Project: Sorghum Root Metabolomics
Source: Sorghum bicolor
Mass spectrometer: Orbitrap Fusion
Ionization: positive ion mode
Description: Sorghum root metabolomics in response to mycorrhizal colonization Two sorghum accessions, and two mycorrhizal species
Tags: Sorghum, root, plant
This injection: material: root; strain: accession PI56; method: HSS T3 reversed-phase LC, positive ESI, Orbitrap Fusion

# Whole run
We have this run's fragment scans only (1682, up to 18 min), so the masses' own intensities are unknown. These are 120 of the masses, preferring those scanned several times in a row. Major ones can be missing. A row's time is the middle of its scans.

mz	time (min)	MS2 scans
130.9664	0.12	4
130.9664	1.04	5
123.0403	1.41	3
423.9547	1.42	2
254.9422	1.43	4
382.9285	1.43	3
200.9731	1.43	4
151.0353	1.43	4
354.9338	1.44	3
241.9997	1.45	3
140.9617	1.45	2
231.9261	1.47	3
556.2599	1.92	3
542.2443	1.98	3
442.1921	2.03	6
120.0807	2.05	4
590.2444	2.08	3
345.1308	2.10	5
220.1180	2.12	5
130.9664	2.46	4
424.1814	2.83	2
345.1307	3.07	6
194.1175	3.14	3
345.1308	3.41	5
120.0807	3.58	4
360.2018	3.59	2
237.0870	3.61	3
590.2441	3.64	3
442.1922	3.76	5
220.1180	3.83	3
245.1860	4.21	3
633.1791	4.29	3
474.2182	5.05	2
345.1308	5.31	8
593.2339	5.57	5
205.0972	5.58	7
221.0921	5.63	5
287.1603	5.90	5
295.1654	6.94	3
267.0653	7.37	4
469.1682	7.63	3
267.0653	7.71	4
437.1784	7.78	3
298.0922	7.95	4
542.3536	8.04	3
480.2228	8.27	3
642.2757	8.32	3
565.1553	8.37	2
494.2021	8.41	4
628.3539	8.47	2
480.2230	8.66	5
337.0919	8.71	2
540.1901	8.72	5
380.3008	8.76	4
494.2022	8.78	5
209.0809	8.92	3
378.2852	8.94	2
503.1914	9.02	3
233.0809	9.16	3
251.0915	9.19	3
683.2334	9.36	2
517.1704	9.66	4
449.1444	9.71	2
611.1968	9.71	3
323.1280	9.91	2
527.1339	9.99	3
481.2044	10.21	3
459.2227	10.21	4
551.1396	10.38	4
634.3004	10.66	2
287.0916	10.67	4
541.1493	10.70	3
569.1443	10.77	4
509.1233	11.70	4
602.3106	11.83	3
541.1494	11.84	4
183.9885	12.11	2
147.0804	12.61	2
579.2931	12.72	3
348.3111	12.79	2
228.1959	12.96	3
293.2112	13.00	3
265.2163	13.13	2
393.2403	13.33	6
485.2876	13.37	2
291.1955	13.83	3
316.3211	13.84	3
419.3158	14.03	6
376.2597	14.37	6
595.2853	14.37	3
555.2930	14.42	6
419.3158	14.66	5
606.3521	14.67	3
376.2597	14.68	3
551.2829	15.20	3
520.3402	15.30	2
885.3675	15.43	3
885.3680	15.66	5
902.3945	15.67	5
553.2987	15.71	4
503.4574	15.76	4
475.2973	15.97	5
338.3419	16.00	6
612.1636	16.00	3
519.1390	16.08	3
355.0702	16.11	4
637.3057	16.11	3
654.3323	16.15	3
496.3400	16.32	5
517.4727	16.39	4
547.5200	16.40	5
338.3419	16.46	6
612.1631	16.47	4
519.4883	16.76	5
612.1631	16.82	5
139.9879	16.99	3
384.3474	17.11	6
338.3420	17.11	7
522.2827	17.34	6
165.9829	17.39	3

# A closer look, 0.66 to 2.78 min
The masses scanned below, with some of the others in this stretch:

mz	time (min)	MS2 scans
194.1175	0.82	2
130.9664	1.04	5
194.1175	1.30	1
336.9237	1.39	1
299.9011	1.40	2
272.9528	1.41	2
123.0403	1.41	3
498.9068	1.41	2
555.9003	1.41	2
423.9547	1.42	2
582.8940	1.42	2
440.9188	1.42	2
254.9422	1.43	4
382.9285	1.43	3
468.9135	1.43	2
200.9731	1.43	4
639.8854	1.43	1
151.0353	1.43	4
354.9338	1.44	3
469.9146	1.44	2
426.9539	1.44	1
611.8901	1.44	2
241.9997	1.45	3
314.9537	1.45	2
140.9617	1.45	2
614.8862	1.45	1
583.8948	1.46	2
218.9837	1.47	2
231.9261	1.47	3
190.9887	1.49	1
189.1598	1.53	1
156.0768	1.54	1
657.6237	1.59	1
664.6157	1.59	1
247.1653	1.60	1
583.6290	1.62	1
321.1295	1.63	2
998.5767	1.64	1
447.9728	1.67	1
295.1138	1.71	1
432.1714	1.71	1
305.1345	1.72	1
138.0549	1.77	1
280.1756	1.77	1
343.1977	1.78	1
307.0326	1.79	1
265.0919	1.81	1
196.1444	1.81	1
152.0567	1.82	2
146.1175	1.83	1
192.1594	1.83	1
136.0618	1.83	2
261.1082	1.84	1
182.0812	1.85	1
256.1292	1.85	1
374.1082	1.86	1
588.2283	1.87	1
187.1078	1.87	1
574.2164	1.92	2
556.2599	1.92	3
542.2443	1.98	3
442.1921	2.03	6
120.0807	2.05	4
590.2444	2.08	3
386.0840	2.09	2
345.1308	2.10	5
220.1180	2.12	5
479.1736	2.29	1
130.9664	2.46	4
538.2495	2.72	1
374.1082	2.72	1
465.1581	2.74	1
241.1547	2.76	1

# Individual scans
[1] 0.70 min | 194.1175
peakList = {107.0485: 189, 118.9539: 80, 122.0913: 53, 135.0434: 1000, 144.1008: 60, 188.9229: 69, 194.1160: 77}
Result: Composition C11H16NO2+; not identified further.
Assigned peaks:
- 107.0485 C7H7O+ (C4H9NO lost)
- 135.0434 C8H7O2+ (C3H9N lost)
- 144.1008 C7H14NO2+ (C4H2 lost)
- 194.1160 C11H16NO2+ (precursor)

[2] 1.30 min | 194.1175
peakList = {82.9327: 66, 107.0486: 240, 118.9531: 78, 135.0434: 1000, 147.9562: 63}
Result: Composition C11H16NO2+; not identified further.
Assigned peaks:
- 107.0486 C7H7O+ (C4H9NO lost)
- 135.0434 C8H7O2+ (C3H9N lost)

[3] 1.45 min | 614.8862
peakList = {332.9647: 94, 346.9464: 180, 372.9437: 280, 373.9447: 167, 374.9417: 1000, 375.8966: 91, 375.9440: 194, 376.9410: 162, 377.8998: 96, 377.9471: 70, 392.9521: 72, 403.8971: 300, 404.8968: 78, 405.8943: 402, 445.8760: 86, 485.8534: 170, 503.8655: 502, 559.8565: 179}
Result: Reads as inorganic or metal-containing ion.

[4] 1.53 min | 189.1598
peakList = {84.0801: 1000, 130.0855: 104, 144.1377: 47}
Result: Composition C9H21N2O2+; not identified further.
Assigned peaks:
- 84.0801 C5H10N+
- 130.0855 C6H12NO2+ (C3H9N lost)
- 144.1377 C8H18NO+ (CH3NO lost)

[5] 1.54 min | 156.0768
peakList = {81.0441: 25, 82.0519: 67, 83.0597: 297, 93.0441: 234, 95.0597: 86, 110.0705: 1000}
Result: [M+H]+ of histidine (C6H9N3O2); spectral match. NC(Cc1cnc[nH]1)C(=O)O.
Assigned peaks:
- 83.0597 C4H7N2+ from *Cc1cnc[nH]1
- 93.0441 C5H5N2+ (CH5NO2 lost)
- 95.0597 C5H7N2+ (CH3NO2 lost)
- 110.0705 C5H8N3+ histidine immonium

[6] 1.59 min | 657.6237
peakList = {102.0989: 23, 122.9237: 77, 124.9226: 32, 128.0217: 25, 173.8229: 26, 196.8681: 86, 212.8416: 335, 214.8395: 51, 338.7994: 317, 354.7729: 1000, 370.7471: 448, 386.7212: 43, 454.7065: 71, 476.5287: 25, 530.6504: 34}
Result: Reads as inorganic or metal-containing ion.

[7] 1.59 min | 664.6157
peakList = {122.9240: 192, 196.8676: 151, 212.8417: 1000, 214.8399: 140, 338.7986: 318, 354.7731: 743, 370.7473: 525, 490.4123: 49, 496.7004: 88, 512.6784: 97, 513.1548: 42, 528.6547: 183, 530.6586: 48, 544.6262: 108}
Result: Reads as inorganic or metal-containing ion.

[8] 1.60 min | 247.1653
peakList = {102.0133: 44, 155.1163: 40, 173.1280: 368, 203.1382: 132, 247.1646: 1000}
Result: Ion C11H23N2O4+, likely [M+H]+ of C11H22N2O4; structure open.
Assigned peaks:
- 155.1163 C8H15N2O+ (C3H8O3 lost)
- 173.1280 C8H17N2O2+ (C3H6O2 lost)
- 203.1382 C9H19N2O3+ (C2H4O lost)
- 247.1646 C11H23N2O4+ (precursor)

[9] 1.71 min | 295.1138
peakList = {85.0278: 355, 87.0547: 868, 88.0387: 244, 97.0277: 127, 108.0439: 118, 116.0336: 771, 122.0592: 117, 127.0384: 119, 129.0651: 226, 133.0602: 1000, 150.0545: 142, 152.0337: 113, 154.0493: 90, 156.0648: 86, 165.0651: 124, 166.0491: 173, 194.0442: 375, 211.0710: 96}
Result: Ion C10H19N2O8+, likely [M+H]+ of C10H18N2O8; structure open.
Candidates for C10H18N2O8 [M+H]+, with the chance of each:
- NC(=O)CC(NC1OC(CO)C(O)C(O)C1O)C(=O)O: 14%
- other: 86%
Assigned peaks:
- 85.0278 C4H5O2+
- 87.0547 C3H7N2O+
- 88.0387 C3H6NO2+
- 97.0277 C5H5O2+
- 108.0439 C6H6NO+
- 116.0336 C4H6NO3+
- 122.0592 C7H8NO+
- 127.0384 C6H7O3+
- 129.0651 C5H9N2O2+
- 133.0602 C4H9N2O3+
- 150.0545 C8H8NO2+
- 152.0337 C7H6NO3+
- 154.0493 C7H8NO3+
- 156.0648 C7H10NO3+
- 165.0651 C8H9N2O2+
- 166.0491 C8H8NO3+
- 194.0442 C9H8NO4+
- 211.0710 C9H11N2O4+

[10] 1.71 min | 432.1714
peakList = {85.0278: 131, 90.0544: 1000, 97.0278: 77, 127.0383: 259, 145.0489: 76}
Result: Tentative composition C15H30NO13+. This ion alone may not settle the call.
Assigned peaks:
- 85.0278 C4H5O2+
- 90.0544 C3H8NO2+
- 97.0278 C5H5O2+
- 127.0383 C6H7O3+
- 145.0489 C6H9O4+

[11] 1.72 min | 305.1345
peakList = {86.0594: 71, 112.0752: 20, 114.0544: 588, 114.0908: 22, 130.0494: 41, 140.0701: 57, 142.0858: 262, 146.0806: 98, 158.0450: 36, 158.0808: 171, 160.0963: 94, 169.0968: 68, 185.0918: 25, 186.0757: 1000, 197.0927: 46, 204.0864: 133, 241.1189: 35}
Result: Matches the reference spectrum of Deoxymugineic acid (DMA). Formula C12H20N2O7, ion [M+H]+, structure O=C(O)C(O)CCNC(CCN1CCC1C(=O)O)C(=O)O.
Assigned peaks:
- 86.0594 C4H8NO+
- 112.0752 C6H10NO+
- 114.0544 C5H8NO2+ from *CN1CCC1C(=O)O
- 130.0494 C5H8NO3+
- 140.0701 C7H10NO2+
- 142.0858 C7H12NO2+
- 146.0806 C6H12NO3+
- 158.0450 C6H8NO4+
- 158.0808 C7H12NO3+
- 160.0963 C7H14NO3+
- 169.0968 C8H13N2O2+
- 185.0918 C8H13N2O3+
- 186.0757 C8H12NO4+ from *C(CCN1CCC1C(=O)O)C(=O)O
- 204.0864 C8H14NO5+ from *CCC(NCCC(O)C(=O)O)C(=O)O

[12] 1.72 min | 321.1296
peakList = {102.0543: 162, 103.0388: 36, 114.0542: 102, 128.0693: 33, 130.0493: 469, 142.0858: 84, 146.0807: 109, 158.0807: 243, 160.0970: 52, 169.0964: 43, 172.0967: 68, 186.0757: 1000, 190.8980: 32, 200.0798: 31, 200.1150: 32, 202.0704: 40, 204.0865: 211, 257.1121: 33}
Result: Ion C12H21N2O8+, likely [M+H]+ of C12H20N2O8; structure open.
Candidates for C12H20N2O8 [M+H]+, with the chance of each:
- 3-epi-3-hydroxy-2'-deoxymugineic acid, O=C(O)C(O)CCNC(CCN1CC(O)C1C(=O)O)C(=O)O: 15%
- other: 85%
Assigned peaks:
- 102.0543 C4H8NO2+
- 114.0542 C5H8NO2+
- 130.0493 C5H8NO3+
- 142.0858 C7H12NO2+
- 146.0807 C6H12NO3+
- 158.0807 C7H12NO3+
- 160.0970 C7H14NO3+
- 169.0964 C8H13N2O2+
- 172.0967 C8H14NO3+
- 186.0757 C8H12NO4+
- 202.0704 C8H12NO5+
- 204.0865 C8H14NO5+

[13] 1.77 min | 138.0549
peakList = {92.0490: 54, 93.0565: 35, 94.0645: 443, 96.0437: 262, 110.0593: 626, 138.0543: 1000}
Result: Composition C7H8NO2+; not identified further. Likely class: Pyridines and derivatives.
Assigned peaks:
- 92.0490 C6H6N+ (CH2O2 lost)
- 94.0645 C6H8N+ (CO2 lost)
- 96.0437 C5H6NO+ (C2H2O lost)
- 110.0593 C6H8NO+ (CO lost)
- 138.0543 C7H8NO2+ (precursor)

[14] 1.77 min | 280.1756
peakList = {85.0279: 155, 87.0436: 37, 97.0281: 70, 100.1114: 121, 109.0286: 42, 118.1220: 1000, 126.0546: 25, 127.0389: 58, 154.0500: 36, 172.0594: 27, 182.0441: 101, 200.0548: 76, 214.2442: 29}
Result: Ion C12H26NO6+, likely [M+H]+ of C12H25NO6; structure open.
Candidates for C12H25NO6 [M+H]+, with the chance of each:
- CCN(CC)CCOC1OC(CO)C(O)C(O)C1O (in silico): 9%
- 2-(6-aminohexoxy)-6-(hydroxymethyl)oxane-3,4,5-triol, NCCCCCCOC1OC(CO)C(O)C(O)C1O: 5%
- CCCCNCCOC1OC(CO)C(O)C(O)C1O (in silico): 3%
- other: 83%
Assigned peaks:
- 85.0279 C4H5O2+
- 97.0281 C5H5O2+
- 100.1114 C6H14N+
- 109.0286 C6H5O2+
- 118.1220 C6H16NO+
- 127.0389 C6H7O3+

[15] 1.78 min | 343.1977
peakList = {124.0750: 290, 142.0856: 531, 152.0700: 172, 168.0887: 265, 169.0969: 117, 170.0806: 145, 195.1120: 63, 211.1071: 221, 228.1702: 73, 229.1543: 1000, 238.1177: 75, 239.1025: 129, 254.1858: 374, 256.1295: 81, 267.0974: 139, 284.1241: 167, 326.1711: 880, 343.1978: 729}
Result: Composition C15H27N4O5+; not identified further.
Assigned peaks:
- 124.0750 C7H10NO+
- 142.0856 C7H12NO2+
- 152.0700 C8H10NO2+
- 168.0887 C8H12N2O2+•
- 169.0969 C8H13N2O2+
- 170.0806 C8H12NO3+
- 195.1120 C10H15N2O2+
- 211.1071 C10H15N2O3+
- 228.1702 C11H22N3O2+
- 229.1543 C11H21N2O3+
- 238.1177 C11H16N3O3+
- 239.1025 C11H15N2O4+
- 254.1858 C13H24N3O2+ (C2H3NO3 lost)
- 343.1978 C15H27N4O5+ (precursor)

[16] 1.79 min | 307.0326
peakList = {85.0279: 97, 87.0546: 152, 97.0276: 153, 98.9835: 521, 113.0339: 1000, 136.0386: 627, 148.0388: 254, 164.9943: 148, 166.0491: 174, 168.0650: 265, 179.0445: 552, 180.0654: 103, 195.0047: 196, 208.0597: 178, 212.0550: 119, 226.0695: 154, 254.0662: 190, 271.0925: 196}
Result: Composition C9H12N2O8P+; not identified further.
Candidates for C9H11N2O8P [M+H]+, with the chance of each:
- O=C1CC2OCC3OC(C4OP(=O)(O)OC34)N2C(=O)N1: 11%
- O=c1ccn2c(n1)OC1C(OP(=O)(O)O)C(CO)OC12 (in silico): 4%
- other: 85%
Assigned peaks:
- 85.0279 C4H5O2+
- 87.0546 C3H7N2O+
- 97.0276 C5H5O2+
- 98.9835 H4O4P+
- 113.0339 C4H5N2O2+
- 136.0386 C7H6NO2+
- 148.0388 C8H6NO2+
- 164.9943 C4H6O5P+
- 166.0491 C8H8NO3+
- 168.0650 C8H10NO3+
- 179.0445 C8H7N2O3+
- 195.0047 C5H8O6P+
- 212.0550 C9H10NO5+ (H2NO3P lost)

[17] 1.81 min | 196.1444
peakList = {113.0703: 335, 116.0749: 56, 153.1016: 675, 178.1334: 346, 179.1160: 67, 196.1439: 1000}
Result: Ion C10H18N3O+, likely [M+H]+ of C10H17N3O; structure open.
Assigned peaks:
- 113.0703 C5H9N2O+ (C5H9N lost)
- 153.1016 C8H13N2O+ (C2H5N lost)
- 178.1334 C10H16N3+ (H2O lost)
- 196.1439 C10H18N3O+ (precursor)

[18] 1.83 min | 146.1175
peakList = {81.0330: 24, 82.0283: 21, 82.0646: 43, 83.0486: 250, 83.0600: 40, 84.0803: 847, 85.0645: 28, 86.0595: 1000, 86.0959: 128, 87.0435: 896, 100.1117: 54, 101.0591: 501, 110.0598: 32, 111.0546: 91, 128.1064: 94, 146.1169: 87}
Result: Composition C7H16NO2+; not identified further. Likely class: Fatty Acyls.
Assigned peaks:
- 82.0646 C5H8N+
- 83.0486 C5H7O+
- 84.0803 C5H10N+ (C2H6O2 lost)
- 86.0595 C4H8NO+ (C3H8O lost)
- 86.0959 C5H12N+ (C2H4O2 lost)
- 87.0435 C4H7O2+ (C3H9N lost)
- 100.1117 C6H14N+ (CH2O2 lost)
- 101.0591 C5H9O2+ (C2H7N lost)
- 128.1064 C7H14NO+ (H2O lost)
- 146.1169 C7H16NO2+ (precursor)

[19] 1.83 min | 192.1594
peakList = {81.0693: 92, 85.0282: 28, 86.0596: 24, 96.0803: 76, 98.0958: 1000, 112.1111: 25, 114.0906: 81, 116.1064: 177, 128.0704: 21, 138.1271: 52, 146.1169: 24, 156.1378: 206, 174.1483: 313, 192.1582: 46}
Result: Tentative: Triisopropanolamine (C9H21NO3, [M+H]+), CC(O)CN(CC(C)O)CC(C)O, or a close isomer.
Assigned peaks:
- 81.0693 C6H9+
- 96.0803 C6H10N+
- 98.0958 C6H12N+
- 114.0906 C6H12NO+
- 116.1064 C6H14NO+ (C3H8O2 lost)
- 138.1271 C9H16N+ (3 H2O lost)
- 156.1378 C9H18NO+ (2 H2O lost)
- 174.1483 C9H20NO2+ (H2O lost)
- 192.1582 C9H22NO3+ (precursor)

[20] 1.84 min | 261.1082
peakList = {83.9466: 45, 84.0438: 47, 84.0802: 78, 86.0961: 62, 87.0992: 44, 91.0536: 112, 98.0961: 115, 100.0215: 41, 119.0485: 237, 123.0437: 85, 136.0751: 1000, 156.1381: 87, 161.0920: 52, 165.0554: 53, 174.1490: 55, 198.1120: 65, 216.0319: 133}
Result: Level 4: C10H16N2O6 | [M+H]+.
Assigned peaks:
- 84.0438 C4H6NO+
- 84.0802 C5H10N+
- 86.0961 C5H12N+
- 91.0536 C7H7+
- 98.0961 C6H12N+
- 119.0485 C8H7O+
- 123.0437 C7H7O2+
- 136.0751 C8H10NO+
- 161.0920 C6H13N2O3+

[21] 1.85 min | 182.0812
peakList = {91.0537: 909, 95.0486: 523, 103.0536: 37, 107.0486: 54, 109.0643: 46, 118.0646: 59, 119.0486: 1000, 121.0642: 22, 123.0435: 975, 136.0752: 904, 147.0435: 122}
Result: Level 2: Tyrosine | C9H11NO3 | [M+H]+ | NC(Cc1ccc(O)cc1)C(=O)O.
Assigned peaks:
- 91.0537 C7H7+ benzyl/tropylium
- 95.0486 C6H7O+ from *c1ccc(O)cc1
- 103.0536 C8H7+ (CH5NO3 lost)
- 118.0646 C8H8N+ (CH2O2 + H2O lost)
- 119.0486 C8H7O+ (CH5NO2 lost)
- 123.0435 C7H7O2+ (C2H5NO lost)
- 136.0752 C8H10NO+ tyrosine immonium
- 147.0435 C9H7O2+ (H2O + NH3 lost)

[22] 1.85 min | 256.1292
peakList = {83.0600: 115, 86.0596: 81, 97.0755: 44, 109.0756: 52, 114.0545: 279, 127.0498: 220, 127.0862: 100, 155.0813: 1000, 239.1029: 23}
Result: Composition C11H18N3O4+; not identified further.
Assigned peaks:
- 83.0600 C4H7N2+
- 86.0596 C4H8NO+
- 97.0755 C5H9N2+
- 109.0756 C6H9N2+
- 114.0545 C5H8NO2+
- 127.0498 C5H7N2O2+
- 127.0862 C6H11N2O+
- 155.0813 C7H11N2O2+

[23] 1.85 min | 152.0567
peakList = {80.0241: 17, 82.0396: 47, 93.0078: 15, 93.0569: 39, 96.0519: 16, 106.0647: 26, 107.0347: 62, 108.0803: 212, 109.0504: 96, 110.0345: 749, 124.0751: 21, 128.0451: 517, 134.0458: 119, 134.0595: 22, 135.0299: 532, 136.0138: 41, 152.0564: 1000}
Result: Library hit: guanine; C5H5N5O; [M+H]+; c12nc[nH]c1c(=O)nc(N)[nH]2.
Assigned peaks:
- 109.0504 C4H5N4+ (HNCO lost)
- 110.0345 C4H4N3O+ (CH2N2 lost)
- 134.0458 C5H4N5+ (H2O lost)
- 135.0299 C5H3N4O+ (NH3 lost)
- 152.0564 C5H6N5O+ (precursor)

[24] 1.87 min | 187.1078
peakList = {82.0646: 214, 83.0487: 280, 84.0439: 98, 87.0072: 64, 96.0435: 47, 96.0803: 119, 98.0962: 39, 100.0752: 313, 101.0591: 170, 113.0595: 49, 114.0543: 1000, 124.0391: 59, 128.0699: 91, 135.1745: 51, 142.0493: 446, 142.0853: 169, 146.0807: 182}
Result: Composition C8H15N2O3+; not identified further.
Assigned peaks:
- 82.0646 C5H8N+
- 83.0487 C5H7O+
- 84.0439 C4H6NO+
- 87.0072 C3H3O3+
- 96.0435 C5H6NO+ (C3H9NO2 lost)
- 96.0803 C6H10N+ (C2H5NO3 lost)
- 100.0752 C5H10NO+ (C3H5NO2 lost)
- 101.0591 C5H9O2+ (C3H6N2O lost)
- 113.0595 C6H9O2+ (C2H6N2O lost)
- 114.0543 C5H8NO2+ (C3H7NO lost)
- 124.0391 C6H6NO2+
- 128.0699 C6H10NO2+ (C2H5NO lost)
- 142.0493 C6H8NO3+ (C2H7N lost)
- 142.0853 C7H12NO2+ (CH3NO lost)
- 146.0807 C6H12NO3+ (C2H3N lost)

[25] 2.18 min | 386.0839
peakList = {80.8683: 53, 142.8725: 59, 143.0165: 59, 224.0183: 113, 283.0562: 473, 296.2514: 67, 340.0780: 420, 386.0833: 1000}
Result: Neutral losses: CH2O2 to 340.0780. Formula candidates: C17H17NNaO8+ 0.11.

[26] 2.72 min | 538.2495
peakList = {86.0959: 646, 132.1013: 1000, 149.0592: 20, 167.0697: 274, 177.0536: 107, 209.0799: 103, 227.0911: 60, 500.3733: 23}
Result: Tentative composition C23H40NO13+.
Assigned peaks:
- 86.0959 C5H12N+
- 132.1013 C6H14NO2+
- 167.0697 C9H11O3+
- 177.0536 C10H9O3+
- 209.0799 C11H13O4+
- 227.0911 C11H15O5+

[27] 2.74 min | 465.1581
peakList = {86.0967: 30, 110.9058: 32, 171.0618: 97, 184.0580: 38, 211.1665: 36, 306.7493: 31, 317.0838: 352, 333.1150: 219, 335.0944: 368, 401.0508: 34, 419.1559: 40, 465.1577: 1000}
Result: Ion C17H30NaO13+, likely [M+Na]+ of C17H30O13; structure open.
Assigned peaks:
- 171.0618 C6H12NaO4+
- 211.1665 C11H24NaO2+
- 317.0838 C11H18NaO9+
- 333.1150 C12H22NaO9+
- 335.0944 C11H20NaO10+
- 465.1577 C17H30NaO13+ (precursor)

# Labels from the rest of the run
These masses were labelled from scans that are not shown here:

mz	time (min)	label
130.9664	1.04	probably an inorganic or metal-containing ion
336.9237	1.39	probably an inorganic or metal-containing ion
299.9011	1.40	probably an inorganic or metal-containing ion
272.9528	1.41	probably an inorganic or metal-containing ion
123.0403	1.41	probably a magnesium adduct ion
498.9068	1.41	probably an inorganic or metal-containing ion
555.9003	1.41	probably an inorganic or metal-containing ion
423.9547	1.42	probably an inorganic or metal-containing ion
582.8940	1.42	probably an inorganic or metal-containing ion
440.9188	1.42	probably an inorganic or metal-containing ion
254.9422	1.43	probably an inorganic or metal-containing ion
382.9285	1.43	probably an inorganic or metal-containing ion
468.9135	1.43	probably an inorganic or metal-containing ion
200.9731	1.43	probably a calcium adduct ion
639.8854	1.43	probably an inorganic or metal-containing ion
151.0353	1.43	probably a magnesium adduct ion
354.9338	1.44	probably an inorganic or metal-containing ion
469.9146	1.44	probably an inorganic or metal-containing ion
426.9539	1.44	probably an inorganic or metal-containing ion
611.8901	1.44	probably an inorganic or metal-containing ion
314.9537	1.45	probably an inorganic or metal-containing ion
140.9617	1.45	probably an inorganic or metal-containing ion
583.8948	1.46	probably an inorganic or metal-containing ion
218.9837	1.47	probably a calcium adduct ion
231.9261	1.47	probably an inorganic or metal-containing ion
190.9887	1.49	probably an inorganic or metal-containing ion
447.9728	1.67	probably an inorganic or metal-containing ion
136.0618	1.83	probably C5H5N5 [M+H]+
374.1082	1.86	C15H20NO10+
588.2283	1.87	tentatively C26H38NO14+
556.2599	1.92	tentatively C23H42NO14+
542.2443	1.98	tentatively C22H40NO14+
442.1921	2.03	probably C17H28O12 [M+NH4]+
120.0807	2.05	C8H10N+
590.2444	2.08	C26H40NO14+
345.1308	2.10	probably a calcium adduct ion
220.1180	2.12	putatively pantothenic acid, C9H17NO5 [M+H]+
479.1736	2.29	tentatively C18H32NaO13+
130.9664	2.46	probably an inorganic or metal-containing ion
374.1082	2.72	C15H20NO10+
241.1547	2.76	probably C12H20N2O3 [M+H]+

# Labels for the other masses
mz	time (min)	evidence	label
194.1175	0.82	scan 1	C11H16NO2+
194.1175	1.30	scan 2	C11H16NO2+
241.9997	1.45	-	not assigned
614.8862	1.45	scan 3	probably an inorganic or metal-containing ion
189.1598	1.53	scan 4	C9H21N2O2+
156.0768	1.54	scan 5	putatively histidine, C6H9N3O2 [M+H]+
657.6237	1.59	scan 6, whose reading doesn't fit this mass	not assigned
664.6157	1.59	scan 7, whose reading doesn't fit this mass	not assigned
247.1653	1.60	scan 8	probably C11H22N2O4 [M+H]+
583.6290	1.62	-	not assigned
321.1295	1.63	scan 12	probably C12H20N2O8 [M+H]+
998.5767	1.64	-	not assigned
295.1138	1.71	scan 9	probably C10H18N2O8 [M+H]+
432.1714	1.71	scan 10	tentatively C15H30NO13+
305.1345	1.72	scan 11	putatively Deoxymugineic acid (DMA), C12H20N2O7 [M+H]+
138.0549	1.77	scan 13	C7H8NO2+
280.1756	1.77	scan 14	probably C12H25NO6 [M+H]+
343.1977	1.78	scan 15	C15H27N4O5+
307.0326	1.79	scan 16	C9H12N2O8P+
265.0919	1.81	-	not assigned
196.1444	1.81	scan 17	probably C10H17N3O [M+H]+
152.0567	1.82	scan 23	putatively guanine, C5H5N5O [M+H]+
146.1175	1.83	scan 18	C7H16NO2+
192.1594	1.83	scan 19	tentatively Triisopropanolamine or an isomer, C9H21NO3 [M+H]+, usually a lab contaminant
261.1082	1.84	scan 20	probably C10H16N2O6 [M+H]+
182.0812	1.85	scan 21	putatively Tyrosine, C9H11NO3 [M+H]+
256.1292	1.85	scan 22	C11H18N3O4+
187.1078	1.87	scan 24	C8H15N2O3+
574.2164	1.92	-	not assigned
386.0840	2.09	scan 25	not assigned
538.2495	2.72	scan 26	tentatively C23H40NO13+
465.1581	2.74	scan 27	probably C17H30O13 [M+Na]+